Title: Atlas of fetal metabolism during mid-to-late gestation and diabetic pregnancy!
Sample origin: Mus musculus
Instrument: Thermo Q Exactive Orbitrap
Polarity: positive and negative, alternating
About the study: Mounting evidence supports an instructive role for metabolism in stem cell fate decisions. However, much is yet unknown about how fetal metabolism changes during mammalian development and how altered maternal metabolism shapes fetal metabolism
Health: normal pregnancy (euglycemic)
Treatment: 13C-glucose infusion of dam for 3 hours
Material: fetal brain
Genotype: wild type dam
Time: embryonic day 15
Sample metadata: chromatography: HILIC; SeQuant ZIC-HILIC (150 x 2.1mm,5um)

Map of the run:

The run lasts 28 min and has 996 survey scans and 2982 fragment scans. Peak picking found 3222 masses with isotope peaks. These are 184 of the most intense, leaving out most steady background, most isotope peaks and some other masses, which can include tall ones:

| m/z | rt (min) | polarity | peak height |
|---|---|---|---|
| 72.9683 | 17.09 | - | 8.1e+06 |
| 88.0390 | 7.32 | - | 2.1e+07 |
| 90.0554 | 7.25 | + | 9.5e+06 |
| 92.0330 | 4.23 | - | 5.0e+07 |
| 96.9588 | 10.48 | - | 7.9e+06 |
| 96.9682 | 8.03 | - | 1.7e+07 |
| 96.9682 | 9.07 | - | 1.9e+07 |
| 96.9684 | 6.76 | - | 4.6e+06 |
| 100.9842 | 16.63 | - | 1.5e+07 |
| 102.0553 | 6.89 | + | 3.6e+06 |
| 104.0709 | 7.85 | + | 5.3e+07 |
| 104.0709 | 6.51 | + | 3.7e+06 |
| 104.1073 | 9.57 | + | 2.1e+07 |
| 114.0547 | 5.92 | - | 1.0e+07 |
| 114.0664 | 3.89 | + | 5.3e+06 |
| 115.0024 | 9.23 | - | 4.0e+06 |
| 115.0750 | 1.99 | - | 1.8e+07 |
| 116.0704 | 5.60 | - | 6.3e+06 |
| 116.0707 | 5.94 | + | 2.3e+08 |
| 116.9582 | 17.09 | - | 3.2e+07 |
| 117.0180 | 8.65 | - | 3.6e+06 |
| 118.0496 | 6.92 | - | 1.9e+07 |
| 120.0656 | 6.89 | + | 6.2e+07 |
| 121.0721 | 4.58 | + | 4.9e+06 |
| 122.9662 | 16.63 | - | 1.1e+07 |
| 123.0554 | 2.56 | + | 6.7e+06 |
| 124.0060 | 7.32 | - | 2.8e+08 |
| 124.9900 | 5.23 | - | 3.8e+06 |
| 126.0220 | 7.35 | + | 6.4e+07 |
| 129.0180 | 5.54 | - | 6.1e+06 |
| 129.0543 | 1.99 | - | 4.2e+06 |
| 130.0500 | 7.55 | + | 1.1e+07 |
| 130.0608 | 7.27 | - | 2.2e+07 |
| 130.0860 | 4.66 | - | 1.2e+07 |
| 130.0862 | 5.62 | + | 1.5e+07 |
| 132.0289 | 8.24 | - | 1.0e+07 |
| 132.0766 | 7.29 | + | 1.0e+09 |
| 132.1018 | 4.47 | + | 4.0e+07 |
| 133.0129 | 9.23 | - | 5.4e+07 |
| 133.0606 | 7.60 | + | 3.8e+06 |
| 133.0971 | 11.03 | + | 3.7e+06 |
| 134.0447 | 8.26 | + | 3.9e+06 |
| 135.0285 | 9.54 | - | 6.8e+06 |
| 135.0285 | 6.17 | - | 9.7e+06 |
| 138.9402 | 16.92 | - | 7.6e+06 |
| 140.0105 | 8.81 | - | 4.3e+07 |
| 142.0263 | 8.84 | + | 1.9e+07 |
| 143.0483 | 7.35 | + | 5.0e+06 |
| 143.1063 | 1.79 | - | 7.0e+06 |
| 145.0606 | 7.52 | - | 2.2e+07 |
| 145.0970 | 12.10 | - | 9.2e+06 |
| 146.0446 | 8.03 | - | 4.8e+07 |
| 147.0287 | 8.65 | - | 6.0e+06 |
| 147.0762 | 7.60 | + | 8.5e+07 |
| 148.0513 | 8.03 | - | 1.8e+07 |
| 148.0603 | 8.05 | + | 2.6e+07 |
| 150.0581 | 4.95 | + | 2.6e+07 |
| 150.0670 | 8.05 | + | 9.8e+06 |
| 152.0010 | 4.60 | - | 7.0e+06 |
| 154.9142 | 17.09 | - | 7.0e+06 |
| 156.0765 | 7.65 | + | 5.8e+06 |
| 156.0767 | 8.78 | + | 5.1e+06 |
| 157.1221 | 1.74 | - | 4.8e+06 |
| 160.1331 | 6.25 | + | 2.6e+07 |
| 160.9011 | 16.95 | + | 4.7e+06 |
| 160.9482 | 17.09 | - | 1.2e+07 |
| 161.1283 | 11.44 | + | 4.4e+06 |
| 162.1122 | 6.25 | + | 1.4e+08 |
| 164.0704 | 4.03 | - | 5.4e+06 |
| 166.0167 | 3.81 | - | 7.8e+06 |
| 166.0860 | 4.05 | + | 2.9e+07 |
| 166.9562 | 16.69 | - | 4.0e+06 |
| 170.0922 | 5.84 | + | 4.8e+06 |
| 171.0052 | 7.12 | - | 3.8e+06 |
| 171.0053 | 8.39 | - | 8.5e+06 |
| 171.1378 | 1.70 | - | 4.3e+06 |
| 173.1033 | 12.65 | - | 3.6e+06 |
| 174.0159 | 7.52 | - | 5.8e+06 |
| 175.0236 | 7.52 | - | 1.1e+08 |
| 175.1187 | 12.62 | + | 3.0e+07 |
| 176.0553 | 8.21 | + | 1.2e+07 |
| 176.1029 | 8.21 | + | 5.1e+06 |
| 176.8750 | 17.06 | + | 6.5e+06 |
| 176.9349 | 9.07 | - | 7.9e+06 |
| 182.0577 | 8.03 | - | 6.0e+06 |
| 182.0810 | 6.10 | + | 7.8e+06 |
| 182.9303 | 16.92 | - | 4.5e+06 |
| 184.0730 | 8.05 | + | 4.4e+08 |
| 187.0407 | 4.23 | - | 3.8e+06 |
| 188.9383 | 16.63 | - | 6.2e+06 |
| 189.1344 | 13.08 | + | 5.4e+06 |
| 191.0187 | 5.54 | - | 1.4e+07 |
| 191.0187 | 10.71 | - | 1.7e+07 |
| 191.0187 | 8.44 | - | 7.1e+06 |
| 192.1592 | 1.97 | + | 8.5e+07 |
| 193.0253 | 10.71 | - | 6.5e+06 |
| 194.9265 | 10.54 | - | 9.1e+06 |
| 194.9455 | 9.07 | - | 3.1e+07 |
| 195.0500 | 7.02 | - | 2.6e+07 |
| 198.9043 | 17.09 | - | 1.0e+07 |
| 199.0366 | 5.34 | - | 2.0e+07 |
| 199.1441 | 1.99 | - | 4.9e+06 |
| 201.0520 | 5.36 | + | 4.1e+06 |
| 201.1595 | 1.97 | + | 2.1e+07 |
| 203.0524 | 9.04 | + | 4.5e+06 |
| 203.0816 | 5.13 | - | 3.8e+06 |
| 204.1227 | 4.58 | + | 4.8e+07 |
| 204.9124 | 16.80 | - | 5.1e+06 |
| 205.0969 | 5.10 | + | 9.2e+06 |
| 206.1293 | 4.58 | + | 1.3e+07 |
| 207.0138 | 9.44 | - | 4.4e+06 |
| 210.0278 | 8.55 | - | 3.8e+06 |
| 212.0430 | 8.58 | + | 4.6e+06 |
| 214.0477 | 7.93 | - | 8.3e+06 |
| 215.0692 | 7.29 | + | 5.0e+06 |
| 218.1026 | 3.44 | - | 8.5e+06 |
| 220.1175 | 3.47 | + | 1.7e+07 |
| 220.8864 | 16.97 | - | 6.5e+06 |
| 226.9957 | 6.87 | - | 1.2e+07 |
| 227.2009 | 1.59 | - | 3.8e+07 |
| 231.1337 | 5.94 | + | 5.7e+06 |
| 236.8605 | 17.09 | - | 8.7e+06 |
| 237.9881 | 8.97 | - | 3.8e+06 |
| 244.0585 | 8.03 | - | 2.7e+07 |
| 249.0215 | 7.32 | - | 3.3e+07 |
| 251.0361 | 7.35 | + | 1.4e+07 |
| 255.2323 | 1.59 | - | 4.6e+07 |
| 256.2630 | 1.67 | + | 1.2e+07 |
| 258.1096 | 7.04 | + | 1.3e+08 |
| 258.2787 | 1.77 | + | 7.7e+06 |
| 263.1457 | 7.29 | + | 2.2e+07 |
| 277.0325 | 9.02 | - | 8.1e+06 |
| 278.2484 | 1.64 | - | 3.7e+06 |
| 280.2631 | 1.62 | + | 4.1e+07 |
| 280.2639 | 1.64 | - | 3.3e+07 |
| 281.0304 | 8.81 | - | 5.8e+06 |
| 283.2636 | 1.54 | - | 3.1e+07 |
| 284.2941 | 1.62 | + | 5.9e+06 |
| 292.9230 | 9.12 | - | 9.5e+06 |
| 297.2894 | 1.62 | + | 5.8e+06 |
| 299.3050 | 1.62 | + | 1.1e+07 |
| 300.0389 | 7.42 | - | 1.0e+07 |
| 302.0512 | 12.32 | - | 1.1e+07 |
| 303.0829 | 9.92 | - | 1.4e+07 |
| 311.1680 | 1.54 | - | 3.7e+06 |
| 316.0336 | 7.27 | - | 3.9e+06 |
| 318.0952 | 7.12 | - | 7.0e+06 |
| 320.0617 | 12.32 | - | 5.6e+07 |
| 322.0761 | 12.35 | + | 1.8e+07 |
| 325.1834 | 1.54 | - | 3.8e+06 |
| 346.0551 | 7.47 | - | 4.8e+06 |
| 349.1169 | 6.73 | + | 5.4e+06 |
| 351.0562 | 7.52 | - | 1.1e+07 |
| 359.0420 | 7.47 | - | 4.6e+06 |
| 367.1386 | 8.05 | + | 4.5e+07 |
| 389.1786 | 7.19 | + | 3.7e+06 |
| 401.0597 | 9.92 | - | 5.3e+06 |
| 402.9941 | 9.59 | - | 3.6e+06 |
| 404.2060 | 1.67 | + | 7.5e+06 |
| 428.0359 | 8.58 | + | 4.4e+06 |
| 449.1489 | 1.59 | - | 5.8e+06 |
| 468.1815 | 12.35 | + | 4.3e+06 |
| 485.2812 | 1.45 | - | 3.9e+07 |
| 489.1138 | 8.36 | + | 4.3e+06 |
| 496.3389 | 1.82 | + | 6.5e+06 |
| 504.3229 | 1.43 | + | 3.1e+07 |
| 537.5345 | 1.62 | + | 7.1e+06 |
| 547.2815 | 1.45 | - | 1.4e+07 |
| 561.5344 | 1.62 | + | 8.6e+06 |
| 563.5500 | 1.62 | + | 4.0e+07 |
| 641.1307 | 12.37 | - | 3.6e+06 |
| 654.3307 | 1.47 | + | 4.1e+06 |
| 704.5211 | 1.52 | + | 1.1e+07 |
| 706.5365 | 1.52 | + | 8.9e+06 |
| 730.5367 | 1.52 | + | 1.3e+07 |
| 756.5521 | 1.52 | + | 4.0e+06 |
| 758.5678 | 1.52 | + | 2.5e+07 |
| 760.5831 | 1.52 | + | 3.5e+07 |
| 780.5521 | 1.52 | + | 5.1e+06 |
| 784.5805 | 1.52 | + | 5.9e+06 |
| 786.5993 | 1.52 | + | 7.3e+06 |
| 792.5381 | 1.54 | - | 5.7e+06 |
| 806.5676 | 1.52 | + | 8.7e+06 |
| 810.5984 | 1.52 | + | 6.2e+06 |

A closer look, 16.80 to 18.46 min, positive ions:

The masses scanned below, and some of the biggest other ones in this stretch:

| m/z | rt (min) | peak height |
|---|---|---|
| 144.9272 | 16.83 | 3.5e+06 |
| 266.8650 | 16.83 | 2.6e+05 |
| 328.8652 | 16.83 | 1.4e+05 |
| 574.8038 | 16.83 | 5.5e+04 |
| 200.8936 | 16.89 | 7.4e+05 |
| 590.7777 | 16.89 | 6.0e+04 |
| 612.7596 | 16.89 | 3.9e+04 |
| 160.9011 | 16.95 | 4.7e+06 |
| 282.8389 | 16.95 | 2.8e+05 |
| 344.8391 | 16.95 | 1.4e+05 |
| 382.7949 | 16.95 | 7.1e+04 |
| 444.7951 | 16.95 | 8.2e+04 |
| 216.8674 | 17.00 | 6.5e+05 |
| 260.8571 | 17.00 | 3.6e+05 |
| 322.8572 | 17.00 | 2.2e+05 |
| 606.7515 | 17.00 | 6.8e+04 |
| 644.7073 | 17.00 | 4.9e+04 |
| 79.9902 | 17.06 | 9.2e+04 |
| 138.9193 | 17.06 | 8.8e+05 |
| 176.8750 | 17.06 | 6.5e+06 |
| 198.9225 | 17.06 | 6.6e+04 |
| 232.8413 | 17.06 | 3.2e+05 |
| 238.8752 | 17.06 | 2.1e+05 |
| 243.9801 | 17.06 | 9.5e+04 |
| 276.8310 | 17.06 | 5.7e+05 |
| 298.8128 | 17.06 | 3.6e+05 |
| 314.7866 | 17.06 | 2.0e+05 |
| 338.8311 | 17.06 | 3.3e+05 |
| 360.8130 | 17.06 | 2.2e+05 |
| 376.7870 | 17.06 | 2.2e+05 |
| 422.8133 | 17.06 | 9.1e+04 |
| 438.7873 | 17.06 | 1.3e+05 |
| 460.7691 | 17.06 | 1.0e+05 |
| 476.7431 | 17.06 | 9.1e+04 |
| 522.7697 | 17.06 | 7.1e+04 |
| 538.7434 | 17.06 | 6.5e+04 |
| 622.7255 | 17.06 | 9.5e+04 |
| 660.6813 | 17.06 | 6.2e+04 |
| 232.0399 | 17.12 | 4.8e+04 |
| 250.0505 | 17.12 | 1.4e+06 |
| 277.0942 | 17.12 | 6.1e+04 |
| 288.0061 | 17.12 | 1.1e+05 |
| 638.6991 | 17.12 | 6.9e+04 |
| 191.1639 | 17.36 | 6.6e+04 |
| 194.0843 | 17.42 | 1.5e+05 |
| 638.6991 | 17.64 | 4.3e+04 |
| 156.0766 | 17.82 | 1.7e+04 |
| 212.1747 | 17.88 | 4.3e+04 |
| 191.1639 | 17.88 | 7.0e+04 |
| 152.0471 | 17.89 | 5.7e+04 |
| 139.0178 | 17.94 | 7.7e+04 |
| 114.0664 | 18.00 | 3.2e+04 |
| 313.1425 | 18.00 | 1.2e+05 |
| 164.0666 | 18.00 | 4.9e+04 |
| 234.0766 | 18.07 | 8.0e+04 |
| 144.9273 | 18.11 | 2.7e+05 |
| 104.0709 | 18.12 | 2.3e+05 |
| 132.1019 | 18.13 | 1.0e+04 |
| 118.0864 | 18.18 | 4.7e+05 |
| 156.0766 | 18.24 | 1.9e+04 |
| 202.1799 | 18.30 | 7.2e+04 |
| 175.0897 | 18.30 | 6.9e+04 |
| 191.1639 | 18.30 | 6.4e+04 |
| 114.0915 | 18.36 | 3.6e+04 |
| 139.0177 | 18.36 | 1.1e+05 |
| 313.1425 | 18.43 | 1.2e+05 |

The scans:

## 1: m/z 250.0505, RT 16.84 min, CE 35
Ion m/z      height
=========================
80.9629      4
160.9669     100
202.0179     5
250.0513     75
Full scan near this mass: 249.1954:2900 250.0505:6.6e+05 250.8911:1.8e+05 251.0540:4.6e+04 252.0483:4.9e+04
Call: Ion formula C7H17KNO4S+; adduct and structure open. This ion alone may not settle the call.
Fragment ions:
- 250.0513: C7H17KNO4S+ precursor
- 160.9669: C3H6KO3S+ (loss of C4H11NO)

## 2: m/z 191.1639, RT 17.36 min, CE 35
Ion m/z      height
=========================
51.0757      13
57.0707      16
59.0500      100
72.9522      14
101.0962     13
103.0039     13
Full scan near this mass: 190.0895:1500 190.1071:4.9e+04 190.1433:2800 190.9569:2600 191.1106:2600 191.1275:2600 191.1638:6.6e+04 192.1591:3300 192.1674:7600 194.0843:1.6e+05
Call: Likely formula C10H22O3 ([M+H]+, ion C10H23O3+). Class: Organooxygen compounds.
Fragment ions:
- 101.0962: C6H13O+ (loss of C4H10O2)
- 59.0500: C3H7O+ (loss of C7H16O2)
- 57.0707: C4H9+ (loss of C6H14O3)

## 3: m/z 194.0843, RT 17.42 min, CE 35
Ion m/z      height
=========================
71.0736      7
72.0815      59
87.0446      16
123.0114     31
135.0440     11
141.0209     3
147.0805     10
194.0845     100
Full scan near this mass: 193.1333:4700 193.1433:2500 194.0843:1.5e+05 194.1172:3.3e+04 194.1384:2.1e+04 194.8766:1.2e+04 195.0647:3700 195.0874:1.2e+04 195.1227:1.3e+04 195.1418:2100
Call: Ion formula probably C7H16NO3S+.
Fragment ions:
- 194.0845: C7H16NO3S+ precursor
- 123.0114: C3H7O3S+ (loss of C4H9N)
- 87.0446: C4H7O2+ (loss of C3H9NOS)
- 72.0815: C4H10N+ (loss of C3H6O3S)

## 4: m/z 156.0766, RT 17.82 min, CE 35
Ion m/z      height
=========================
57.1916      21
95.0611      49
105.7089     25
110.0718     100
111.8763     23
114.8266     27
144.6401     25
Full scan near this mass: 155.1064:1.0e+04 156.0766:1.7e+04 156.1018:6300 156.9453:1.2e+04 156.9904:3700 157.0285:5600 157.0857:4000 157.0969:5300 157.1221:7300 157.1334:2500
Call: Likely formula C6H9N3O2 ([M+H]+, ion C6H10N3O2+). Class: Carboxylic acids and derivatives.
Fragment ions:
- 110.0718: C5H8N3+ (loss of CH2O2)
- 95.0611: C5H7N2+ (loss of CH3NO2)
Ranked candidates for C6H9N3O2 [M+H]+:
- histidine, NC(Cc1c[nH]cn1)C(=O)O 0.38
- 3-Imidazolyl-alanine, NC(Cc1ncc[nH]1)C(=O)O 0.18
- Cc1ncc(N)n1CC(=O)O (in silico) 0.05
- not listed 0.39

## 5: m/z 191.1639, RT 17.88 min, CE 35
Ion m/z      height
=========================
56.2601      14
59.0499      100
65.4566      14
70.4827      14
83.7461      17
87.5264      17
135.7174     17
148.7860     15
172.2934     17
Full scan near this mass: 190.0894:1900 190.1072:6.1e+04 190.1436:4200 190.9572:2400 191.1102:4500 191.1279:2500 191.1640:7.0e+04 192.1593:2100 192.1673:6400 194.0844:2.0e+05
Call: Ion formula C10H23O3+; adduct and structure open. This scan alone may not settle the call. Much of the strong signal is not assigned to this ion.

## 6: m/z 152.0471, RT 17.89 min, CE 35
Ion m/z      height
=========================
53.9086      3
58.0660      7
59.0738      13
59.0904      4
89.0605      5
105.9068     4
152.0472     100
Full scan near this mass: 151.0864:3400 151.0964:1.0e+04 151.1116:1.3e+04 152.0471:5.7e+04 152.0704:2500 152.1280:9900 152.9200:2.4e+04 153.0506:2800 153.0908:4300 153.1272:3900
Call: Ion formula C6H11KNO+; adduct and structure open. This ion alone may not settle the call.
Fragment ions:
- 152.0472: C6H11KNO+ precursor
- 58.0660: C3H8N+ (loss of C3H3KO)

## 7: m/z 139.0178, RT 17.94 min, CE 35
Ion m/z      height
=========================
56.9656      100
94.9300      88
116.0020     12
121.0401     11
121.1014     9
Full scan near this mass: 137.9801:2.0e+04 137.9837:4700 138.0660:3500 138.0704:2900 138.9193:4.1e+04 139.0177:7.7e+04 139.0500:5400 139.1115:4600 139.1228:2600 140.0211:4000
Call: Likely inorganic or metal-containing ion.

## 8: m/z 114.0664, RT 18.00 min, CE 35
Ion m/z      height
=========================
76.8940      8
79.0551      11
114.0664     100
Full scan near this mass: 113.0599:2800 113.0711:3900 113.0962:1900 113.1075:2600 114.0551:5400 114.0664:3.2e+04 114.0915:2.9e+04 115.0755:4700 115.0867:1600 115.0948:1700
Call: Ion formula C4H8N3O+; adduct and structure open. This scan alone may not settle the call. The spectrum may be mixed.

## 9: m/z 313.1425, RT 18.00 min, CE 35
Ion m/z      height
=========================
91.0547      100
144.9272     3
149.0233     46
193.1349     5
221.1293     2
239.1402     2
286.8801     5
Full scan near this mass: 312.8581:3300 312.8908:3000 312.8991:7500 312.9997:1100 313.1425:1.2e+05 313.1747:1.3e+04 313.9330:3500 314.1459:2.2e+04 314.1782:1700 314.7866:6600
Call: Likely Benzyl butyl phthalate, CCCCOC(=O)c1ccccc1C(=O)OCc1ccccc1 or a close isomer (C19H20O4, [M+H]+). Class: Benzene and substituted derivatives.
Fragment ions:
- 149.0233: C8H5O3+ (loss of C11H16O)
- 91.0547: C7H7+

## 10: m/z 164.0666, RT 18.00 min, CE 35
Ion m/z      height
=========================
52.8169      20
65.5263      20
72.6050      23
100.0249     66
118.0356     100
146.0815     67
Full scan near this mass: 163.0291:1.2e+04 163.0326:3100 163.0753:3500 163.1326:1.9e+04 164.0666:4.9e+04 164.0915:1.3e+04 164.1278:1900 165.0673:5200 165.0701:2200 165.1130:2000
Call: Likely magnesium adduct ion: MgC6H10N3O+.

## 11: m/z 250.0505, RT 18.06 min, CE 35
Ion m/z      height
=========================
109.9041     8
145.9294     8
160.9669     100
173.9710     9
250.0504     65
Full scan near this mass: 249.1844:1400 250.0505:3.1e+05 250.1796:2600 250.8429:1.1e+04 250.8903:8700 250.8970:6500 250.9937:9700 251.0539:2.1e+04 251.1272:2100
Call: Likely inorganic or metal-containing ion.

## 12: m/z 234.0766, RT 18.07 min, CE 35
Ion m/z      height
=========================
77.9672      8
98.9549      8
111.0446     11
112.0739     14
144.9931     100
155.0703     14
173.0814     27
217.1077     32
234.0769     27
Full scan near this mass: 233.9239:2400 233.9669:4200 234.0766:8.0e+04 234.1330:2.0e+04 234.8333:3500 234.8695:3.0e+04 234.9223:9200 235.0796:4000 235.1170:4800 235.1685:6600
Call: [M+Na]+ of C7H17NO4S; best candidate, uncertain: C[N+](C)(CCO)CCCS(=O)(=O)[O-]. Class: Organic sulfonic acids and derivatives.
Fragment ions:
- 234.0769: C7H17NNaO4S+ precursor
- 144.9931: C3H6NaO3S+ (loss of C4H11NO)
- 112.0739: C4H11NNaO+ (loss of C3H6O3S)
- 111.0446: C6H7O2+
Ranked candidates for C7H17NO4S [M+Na]+:
- C[N+](C)(CCO)CCCS(=O)(=O)[O-] 0.59
- not listed 0.41

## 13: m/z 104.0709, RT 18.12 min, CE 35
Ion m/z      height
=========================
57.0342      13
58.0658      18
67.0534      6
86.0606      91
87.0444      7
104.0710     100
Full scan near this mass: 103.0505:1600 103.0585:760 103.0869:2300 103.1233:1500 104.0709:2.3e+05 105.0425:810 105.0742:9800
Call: [M+H]+ of C4H9NO2; best candidate, uncertain: 3-aminoisobutanoic acid, CC(CN)C(=O)O.
Fragment ions:
- 104.0710: C4H10NO2+ precursor
- 87.0444: C4H7O2+ (loss of NH3)
- 86.0606: C4H8NO+ (loss of H2O)
- 58.0658: C3H8N+ (loss of CH2O2)
- 57.0342: C3H5O+ (loss of CH5NO)
Ranked candidates for C4H9NO2 [M+H]+:
- 3-aminoisobutanoic acid, CC(CN)C(=O)O 0.62
- not listed 0.38

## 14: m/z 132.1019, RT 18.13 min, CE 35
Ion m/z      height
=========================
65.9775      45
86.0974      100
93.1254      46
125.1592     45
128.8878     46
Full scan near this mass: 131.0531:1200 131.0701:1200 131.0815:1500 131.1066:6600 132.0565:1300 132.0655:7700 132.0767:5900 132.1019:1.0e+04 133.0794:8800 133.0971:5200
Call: Likely formula C6H13NO2 ([M+H]+, ion C6H14NO2+). The spectrum may be mixed.

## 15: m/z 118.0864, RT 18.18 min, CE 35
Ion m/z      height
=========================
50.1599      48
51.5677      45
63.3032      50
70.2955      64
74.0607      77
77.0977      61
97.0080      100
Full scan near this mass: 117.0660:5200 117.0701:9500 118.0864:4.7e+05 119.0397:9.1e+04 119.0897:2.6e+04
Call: Ion formula probably C5H12NO2+. Much of the strong signal is not assigned to this ion.

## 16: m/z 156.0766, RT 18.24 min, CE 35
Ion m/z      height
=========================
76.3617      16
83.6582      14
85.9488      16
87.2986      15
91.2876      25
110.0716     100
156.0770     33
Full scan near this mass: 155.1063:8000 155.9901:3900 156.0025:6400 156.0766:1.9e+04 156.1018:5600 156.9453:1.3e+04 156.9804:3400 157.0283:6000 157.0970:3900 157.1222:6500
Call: [M+H]+ of C6H9N3O2; best candidate, uncertain: histidine, NC(Cc1c[nH]cn1)C(=O)O. Class: Carboxylic acids and derivatives. This scan alone may not settle the call. The spectrum may be mixed.
Fragment ions:
- 156.0770: C6H10N3O2+ precursor
- 110.0716: C5H8N3+ (loss of CH2O2)
Ranked candidates for C6H9N3O2 [M+H]+:
- histidine, NC(Cc1c[nH]cn1)C(=O)O 0.69
- NC(Cc1cn2n1C2)C(=O)O 0.03
- 2-amino-3-(4H-pyrazol-3-yl)propanoic acid, NC(CC1=NN=CC1)C(=O)O 0.03
- not listed 0.25

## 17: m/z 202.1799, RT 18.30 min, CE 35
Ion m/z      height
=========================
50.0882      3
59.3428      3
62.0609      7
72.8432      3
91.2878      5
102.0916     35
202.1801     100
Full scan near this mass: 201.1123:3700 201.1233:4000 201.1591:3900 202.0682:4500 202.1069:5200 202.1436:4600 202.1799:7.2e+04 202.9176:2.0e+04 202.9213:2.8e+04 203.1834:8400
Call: Likely 4-Hydroxy-1-(2-hydroxyethyl)-2,2,6,6-tetramethylpiperidine, CC1(C)CC(O)CC(C)(C)N1CCO or a close isomer (C11H23NO2, [M+H]+). The spectrum may be mixed.
Fragment ions:
- 202.1801: C11H24NO2+ precursor
- 102.0916: C5H12NO+ (loss of C6H12O)
- 62.0609: C2H8NO+ (loss of C9H16O)
Ranked candidates for C11H23NO2 [M+H]+:
- 4-Hydroxy-1-(2-hydroxyethyl)-2,2,6,6-tetramethylpiperidine, CC1(C)CC(O)CC(C)(C)N1CCO 0.35
- not listed 0.65

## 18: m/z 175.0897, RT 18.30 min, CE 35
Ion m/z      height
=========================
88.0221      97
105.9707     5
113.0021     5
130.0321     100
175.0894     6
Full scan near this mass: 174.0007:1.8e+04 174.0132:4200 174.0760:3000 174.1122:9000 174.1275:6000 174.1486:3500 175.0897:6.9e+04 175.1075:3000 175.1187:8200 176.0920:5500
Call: Likely formula C7H14N2OS ([M+H]+, ion C7H15N2OS+).
Fragment ions:
- 175.0894: C7H15N2OS+ precursor
- 130.0321: C5H8NOS+ (loss of C2H7N)
- 88.0221: C3H6NS+ (loss of C4H9NO)

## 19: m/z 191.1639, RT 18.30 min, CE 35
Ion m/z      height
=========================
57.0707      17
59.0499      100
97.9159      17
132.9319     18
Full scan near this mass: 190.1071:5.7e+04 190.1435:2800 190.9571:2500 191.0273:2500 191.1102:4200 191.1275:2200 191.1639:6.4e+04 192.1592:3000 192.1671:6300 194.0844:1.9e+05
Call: Likely formula C10H22O3 ([M+H]+, ion C10H23O3+).
Fragment ions:
- 59.0499: C3H7O+ (loss of C7H16O2)
- 57.0707: C4H9+ (loss of C6H14O3)
Ranked candidates for C10H22O3 [M+H]+:
- 3-(3-butoxypropoxy)propan-1-ol, CCCCOCCCOCCCO (in silico) 0.13
- 3-[3-(2-methylpropoxy)propoxy]propan-1-ol, CC(C)COCCCOCCCO 0.04
- not listed 0.83

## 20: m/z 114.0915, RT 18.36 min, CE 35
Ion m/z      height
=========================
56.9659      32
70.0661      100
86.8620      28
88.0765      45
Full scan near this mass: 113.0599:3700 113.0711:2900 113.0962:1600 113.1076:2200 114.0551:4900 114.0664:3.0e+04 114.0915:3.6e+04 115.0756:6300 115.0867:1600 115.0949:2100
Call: Likely formula C6H11NO ([M+H]+, ion C6H12NO+). This scan alone may not settle the call. The spectrum may be mixed.
Fragment ions:
- 88.0765: C4H10NO+ (loss of C2H2)
- 70.0661: C4H8N+ (loss of C2H4O)
Ranked candidates for C6H13NO2 [M+H-H2O]+:
- 4-(2-Hydroxyethyl)morpholine, OCCN1CCOCC1 0.13
- not listed 0.87

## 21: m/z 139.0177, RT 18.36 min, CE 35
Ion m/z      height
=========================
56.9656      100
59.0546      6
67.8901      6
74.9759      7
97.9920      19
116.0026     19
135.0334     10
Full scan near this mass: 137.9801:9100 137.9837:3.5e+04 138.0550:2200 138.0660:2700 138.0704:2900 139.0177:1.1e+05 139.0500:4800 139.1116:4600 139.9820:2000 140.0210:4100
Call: Likely calcium adduct ion: CaC4H7N2O+. This scan alone may not settle the call.

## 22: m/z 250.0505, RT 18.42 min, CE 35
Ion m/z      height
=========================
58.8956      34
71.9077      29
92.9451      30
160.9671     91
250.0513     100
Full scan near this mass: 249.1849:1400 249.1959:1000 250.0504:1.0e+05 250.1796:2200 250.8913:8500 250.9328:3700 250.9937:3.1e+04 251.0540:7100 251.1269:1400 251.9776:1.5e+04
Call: Likely inorganic or metal-containing ion.

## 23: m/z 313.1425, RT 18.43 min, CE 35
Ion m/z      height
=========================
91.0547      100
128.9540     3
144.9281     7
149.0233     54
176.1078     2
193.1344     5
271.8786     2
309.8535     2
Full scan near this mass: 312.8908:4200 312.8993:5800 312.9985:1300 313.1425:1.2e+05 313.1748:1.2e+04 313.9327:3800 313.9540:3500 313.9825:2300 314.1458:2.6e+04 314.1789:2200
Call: Likely Benzyl butyl phthalate, CCCCOC(=O)c1ccccc1C(=O)OCc1ccccc1 or a close isomer (C19H20O4, [M+H]+). Class: Benzene and substituted derivatives.
Fragment ions:
- 149.0233: C8H5O3+ (loss of C11H16O)
- 91.0547: C7H7+

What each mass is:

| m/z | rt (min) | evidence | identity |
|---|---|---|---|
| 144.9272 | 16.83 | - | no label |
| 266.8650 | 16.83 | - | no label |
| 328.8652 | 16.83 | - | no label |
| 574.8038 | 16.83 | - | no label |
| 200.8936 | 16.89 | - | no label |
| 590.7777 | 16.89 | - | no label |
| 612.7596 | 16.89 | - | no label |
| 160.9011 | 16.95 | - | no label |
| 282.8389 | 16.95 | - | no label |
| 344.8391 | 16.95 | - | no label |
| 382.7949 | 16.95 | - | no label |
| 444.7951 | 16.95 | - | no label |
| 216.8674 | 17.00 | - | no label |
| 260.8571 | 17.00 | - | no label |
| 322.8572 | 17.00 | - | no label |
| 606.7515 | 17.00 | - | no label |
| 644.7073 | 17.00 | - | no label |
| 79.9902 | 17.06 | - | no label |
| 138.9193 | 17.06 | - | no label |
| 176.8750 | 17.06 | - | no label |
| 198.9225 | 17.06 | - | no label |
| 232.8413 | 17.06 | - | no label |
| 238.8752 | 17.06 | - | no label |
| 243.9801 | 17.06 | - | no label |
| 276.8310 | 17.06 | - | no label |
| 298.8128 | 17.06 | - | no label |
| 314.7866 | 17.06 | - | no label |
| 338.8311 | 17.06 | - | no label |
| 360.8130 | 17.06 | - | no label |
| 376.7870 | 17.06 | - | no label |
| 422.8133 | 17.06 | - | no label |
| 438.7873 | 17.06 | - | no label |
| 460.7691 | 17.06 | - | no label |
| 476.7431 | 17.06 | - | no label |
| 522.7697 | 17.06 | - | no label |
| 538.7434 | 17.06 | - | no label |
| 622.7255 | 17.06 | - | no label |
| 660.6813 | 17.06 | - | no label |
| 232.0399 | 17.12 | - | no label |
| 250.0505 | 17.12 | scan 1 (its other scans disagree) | probably C7H17KNO4S+ |
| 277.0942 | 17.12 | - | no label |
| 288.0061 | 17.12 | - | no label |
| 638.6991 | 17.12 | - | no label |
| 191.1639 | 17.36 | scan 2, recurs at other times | probably C10H22O3 [M+H]+ (perhaps background, or a peak's tail) |
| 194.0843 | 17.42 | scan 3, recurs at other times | tentatively C7H16NO3S+ (perhaps background, or a peak's tail) |
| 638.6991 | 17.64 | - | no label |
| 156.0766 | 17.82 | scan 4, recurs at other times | probably C6H9N3O2 [M+H]+ (perhaps background, or a peak's tail) |
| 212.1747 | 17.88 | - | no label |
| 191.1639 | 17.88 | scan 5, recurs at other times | probably C10H23O3+ (the spectrum may be mixed) (perhaps background, or a peak's tail) |
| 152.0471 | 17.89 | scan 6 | probably C6H11KNO+ |
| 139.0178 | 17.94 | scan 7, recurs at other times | probably an inorganic or metal-containing ion (perhaps background, or a peak's tail) |
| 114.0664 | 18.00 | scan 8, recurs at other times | probably C4H8N3O+ (the spectrum may be mixed) (perhaps background, or a peak's tail) |
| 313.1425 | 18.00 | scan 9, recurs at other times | likely Benzyl butyl phthalate or an isomer, C19H20O4 [M+H]+, usually a lab contaminant (perhaps background, or a peak's tail) |
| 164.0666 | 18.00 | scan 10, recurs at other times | probably a magnesium adduct ion (perhaps background, or a peak's tail) |
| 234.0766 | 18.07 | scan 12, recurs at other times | tentatively C[N+](C)(CCO)CCCS(=O)(=O)[O-], C7H17NO4S [M+Na]+, usually a lab contaminant (perhaps background, or a peak's tail) |
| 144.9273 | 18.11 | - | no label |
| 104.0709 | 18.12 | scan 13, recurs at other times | tentatively 3-aminoisobutanoic acid, C4H9NO2 [M+H]+ (perhaps background, or a peak's tail) |
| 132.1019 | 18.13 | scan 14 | probably C6H13NO2 [M+H]+ (the spectrum may be mixed) |
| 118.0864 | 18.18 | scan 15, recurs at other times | tentatively C5H12NO2+ (the spectrum may be mixed) (perhaps background, or a peak's tail) |
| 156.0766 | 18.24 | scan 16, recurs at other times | tentatively histidine, C6H9N3O2 [M+H]+ (the spectrum may be mixed) (perhaps background, or a peak's tail) |
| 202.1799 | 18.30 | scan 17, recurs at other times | likely 4-Hydroxy-1-(2-hydroxyethyl)-2,2,6,6-tetramethylpiperidine or an isomer, C11H23NO2 [M+H]+ (the spectrum may be mixed), usually a lab contaminant (perhaps background, or a peak's tail) |
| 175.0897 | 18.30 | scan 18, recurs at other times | probably C7H14N2OS [M+H]+ (perhaps background, or a peak's tail) |
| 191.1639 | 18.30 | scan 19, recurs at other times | probably C10H22O3 [M+H]+ (perhaps background, or a peak's tail) |
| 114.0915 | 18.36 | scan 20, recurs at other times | probably C6H11NO [M+H]+ (the spectrum may be mixed) (perhaps background, or a peak's tail) |
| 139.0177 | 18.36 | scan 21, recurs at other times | probably a calcium adduct ion (perhaps background, or a peak's tail) |
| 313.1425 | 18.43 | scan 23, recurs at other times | likely Benzyl butyl phthalate or an isomer, C19H20O4 [M+H]+, usually a lab contaminant (perhaps background, or a peak's tail) |